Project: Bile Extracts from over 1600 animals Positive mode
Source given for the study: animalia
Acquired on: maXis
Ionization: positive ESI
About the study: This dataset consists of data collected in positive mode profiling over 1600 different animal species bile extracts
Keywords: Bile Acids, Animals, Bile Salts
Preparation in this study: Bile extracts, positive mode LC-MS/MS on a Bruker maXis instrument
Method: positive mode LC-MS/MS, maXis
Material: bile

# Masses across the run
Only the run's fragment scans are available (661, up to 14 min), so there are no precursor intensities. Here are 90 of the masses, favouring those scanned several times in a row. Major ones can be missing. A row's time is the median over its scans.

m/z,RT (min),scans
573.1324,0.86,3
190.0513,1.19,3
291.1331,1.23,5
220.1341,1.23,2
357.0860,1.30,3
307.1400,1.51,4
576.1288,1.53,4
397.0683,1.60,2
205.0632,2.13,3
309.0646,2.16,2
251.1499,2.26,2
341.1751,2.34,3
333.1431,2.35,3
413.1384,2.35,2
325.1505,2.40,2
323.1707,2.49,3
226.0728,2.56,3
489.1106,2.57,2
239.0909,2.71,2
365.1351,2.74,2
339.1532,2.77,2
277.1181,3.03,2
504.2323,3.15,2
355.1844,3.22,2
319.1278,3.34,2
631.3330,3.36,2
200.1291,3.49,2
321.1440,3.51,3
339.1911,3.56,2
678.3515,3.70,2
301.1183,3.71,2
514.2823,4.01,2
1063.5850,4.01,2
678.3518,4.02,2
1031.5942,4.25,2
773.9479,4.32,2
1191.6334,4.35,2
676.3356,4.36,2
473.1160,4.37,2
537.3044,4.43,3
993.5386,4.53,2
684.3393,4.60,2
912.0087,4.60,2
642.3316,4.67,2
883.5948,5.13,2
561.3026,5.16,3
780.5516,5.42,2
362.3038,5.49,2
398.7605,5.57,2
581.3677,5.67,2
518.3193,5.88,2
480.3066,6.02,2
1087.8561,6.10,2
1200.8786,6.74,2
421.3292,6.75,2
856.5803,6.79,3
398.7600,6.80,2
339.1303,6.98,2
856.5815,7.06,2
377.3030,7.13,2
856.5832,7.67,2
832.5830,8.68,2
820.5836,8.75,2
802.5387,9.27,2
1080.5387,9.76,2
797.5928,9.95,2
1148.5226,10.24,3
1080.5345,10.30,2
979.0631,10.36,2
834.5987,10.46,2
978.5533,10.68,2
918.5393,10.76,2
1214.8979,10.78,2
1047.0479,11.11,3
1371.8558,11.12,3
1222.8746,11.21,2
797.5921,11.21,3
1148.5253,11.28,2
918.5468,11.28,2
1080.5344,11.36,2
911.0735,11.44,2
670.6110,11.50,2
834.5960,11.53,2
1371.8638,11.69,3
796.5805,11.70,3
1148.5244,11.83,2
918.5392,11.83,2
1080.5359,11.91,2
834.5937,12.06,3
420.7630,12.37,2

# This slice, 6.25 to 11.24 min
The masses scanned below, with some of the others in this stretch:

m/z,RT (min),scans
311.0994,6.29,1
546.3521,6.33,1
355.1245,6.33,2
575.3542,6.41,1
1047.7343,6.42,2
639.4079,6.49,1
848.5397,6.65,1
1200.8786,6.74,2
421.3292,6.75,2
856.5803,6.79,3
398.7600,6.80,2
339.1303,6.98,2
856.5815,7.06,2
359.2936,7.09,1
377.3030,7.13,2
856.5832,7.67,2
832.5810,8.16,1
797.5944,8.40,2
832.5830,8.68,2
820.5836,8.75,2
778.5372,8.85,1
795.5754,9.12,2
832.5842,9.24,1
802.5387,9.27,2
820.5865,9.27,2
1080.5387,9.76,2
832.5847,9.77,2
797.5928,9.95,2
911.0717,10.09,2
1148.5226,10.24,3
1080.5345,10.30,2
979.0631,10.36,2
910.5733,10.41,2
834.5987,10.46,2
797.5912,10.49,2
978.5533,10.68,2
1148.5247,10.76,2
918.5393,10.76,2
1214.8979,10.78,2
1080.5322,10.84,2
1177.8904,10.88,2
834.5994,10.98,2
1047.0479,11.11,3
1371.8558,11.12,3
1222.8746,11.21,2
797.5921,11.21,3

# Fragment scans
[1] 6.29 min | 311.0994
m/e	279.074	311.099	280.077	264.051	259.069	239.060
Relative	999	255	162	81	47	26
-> [M+H]+ of C15H13F3N2O2; best candidate, uncertain: COC(=O)c1cccnc1Nc1cccc(C(F)(F)F)c1C.
Structure candidates for C15H13F3N2O2 [M+H]+, most likely first: COC(=O)c1cccnc1Nc1cccc(C(F)(F)F)c1C, p=0.70 | something else, p=0.30

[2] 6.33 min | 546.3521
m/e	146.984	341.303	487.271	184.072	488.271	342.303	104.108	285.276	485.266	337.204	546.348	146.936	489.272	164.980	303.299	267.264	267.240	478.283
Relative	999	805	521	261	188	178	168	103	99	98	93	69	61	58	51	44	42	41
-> Tentatively the lipid LPC 18:0 (C26H54NO7P, [M+Na]+).

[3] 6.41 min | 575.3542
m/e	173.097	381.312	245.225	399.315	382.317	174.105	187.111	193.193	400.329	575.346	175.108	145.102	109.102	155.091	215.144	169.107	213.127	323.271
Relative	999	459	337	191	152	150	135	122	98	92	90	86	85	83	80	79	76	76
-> Low-mass fragments fit 145.102 C11H13+, 109.102 C8H13+. No confident formula. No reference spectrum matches.

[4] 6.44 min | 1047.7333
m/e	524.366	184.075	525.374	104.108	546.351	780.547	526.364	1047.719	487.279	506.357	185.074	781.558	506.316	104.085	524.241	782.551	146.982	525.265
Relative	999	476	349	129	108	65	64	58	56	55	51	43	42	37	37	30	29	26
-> The ion is C52H109N2O14P2+. Much of the strong signal is not assigned to this ion.

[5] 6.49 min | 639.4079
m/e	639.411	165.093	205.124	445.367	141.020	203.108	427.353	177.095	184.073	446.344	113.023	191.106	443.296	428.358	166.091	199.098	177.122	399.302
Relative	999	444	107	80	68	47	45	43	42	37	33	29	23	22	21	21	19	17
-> Tentative composition C33H60NaO10+. A better scan would help confirm this.

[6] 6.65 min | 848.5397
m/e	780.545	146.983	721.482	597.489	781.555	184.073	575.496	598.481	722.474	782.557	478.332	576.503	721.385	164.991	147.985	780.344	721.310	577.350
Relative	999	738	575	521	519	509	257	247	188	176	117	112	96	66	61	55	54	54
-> Tentative composition C45H80NNaO10P+. Another ion of the same compound would help confirm this.

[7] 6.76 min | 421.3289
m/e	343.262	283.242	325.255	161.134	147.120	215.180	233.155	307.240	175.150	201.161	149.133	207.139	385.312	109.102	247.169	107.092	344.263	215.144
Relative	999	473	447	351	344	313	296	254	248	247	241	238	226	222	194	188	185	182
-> Precursor loses 2 H2O to 385.312. Ion C26H45O4+, likely [M+H]+ of C26H44O4; structure open.

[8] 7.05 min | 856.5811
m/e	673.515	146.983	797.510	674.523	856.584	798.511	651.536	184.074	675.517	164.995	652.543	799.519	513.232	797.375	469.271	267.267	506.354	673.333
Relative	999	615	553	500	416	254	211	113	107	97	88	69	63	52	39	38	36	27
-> Precursor loses C3H9N to 797.510. Tentatively the lipid PC 40:6 (C48H84NO8P, [M+Na]+).

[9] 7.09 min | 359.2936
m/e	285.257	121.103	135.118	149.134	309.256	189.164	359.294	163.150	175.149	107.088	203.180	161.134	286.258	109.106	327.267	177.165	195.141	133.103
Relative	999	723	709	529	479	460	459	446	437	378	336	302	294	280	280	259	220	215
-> Likely COC(=O)CC(C)C1CCC2C3CCC4CC(O)CCC4(C)C3CCC12C or a close isomer (C24H40O3, [M+H-H2O]+).

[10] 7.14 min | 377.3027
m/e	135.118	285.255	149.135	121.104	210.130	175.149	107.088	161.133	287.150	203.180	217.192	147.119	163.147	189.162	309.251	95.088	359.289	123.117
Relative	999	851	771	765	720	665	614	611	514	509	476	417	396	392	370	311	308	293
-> Appears at about the same time as scan 9, and together they fit one molecule, C24H40O3, as [M+H-H2O]+ there and [M+H]+ here. So this ion is probably C24H41O3+.

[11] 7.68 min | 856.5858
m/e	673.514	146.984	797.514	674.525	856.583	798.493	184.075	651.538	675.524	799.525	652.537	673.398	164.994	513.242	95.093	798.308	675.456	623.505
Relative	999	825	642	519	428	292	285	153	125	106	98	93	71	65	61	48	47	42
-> Precursor loses C3H9N to 797.514. Tentative composition C50H83NO8P+. A better scan would help confirm this.

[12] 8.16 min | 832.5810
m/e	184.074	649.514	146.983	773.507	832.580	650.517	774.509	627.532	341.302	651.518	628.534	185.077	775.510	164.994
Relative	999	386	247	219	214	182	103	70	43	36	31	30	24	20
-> Tentative composition C46H84NNaO8P+.

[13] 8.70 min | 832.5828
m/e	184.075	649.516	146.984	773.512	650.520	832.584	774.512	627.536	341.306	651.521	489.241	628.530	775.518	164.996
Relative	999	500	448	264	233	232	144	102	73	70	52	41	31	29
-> Precursor loses C3H9N to 773.512. Tentative composition C46H84NNaO8P+.

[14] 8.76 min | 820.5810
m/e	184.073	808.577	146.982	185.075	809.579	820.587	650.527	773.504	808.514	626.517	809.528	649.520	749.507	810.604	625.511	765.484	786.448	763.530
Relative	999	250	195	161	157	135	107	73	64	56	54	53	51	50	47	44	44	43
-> Tentative composition C47H83NO8P+.

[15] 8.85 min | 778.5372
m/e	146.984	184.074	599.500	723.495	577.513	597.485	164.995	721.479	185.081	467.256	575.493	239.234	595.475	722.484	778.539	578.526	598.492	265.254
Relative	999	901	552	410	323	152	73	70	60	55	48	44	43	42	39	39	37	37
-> Likely the lipid PC 36:6 (C44H76NO8P, [M+H]+). A better scan would help confirm this.

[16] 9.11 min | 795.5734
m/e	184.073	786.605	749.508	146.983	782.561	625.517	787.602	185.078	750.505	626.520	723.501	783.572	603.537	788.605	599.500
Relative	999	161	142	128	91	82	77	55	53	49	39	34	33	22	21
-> Tentative composition C45H81NO8P+.

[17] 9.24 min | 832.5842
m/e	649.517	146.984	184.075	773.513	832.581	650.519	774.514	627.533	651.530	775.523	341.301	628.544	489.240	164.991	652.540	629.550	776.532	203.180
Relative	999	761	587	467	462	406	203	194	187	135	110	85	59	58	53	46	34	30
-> Precursor loses C3H9N to 773.513. Tentative composition C46H84NNaO8P+.

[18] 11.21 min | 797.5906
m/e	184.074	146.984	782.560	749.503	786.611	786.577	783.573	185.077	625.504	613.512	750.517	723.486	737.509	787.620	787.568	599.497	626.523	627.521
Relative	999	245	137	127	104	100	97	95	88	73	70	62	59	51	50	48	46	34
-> Tentative composition C45H83NO8P+. The selected precursor is its M+1 isotope peak.

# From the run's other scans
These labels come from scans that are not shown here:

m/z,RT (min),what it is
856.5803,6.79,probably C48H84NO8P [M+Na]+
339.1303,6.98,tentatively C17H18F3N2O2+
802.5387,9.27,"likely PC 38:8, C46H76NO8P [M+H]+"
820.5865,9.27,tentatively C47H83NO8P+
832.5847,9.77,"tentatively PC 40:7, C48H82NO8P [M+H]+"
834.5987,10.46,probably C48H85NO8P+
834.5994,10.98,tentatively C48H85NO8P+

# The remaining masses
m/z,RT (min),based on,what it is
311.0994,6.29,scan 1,"tentatively COC(=O)c1cccnc1Nc1cccc(C(F)(F)F)c1C, C15H13F3N2O2 [M+H]+"
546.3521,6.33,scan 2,"tentatively LPC 18:0, C26H54NO7P [M+Na]+"
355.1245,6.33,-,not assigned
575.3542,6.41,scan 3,not assigned
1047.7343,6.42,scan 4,probably C52H109N2O14P2+ (the spectrum may be mixed)
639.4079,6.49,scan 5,tentatively C33H60NaO10+
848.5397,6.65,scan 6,tentatively C45H80NNaO10P+
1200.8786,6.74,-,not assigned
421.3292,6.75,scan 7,probably C26H44O4 [M+H]+
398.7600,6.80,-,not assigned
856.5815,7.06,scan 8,"tentatively PC 40:6, C48H84NO8P [M+Na]+"
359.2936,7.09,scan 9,"likely COC(=O)CC(C)C1CCC2C3CCC4CC(O)CCC4(C)C3CCC12C or an isomer, C24H40O3 [M+H-H2O]+"
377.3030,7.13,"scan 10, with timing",probably [M+H]+ of the molecule that gives 359.2936 (likely COC(=O)CC(C)C1CCC2C3CCC4CC(O)CCC4(C)C3CCC12C or an isomer)
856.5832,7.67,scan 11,tentatively C50H83NO8P+
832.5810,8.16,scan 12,tentatively C46H84NNaO8P+
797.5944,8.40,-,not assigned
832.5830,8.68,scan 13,tentatively C46H84NNaO8P+
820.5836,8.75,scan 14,tentatively C47H83NO8P+
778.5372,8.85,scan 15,"likely PC 36:6, C44H76NO8P [M+H]+"
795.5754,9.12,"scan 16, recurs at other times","perhaps an isotope peak of C45H81NO8P+ (perhaps background, or a peak's tail)"
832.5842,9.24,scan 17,tentatively C46H84NNaO8P+
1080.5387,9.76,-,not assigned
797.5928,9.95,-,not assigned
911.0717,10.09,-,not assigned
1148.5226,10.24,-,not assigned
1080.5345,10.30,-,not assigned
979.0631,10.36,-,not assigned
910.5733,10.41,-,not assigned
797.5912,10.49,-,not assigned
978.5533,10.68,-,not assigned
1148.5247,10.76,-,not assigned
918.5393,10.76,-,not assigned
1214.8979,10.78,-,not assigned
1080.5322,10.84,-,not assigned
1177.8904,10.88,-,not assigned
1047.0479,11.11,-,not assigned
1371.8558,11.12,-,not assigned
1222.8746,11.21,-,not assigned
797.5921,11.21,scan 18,perhaps an isotope peak of C45H83NO8P+

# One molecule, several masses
- At 7.09 min, 2 masses probably come from one molecule, likely COC(=O)CC(C)C1CCC2C3CCC4CC(O)CCC4(C)C3CCC12C or an isomer (C24H40O3): 359.2936 [M+H-H2O]+ and 377.3030 [M+H]+.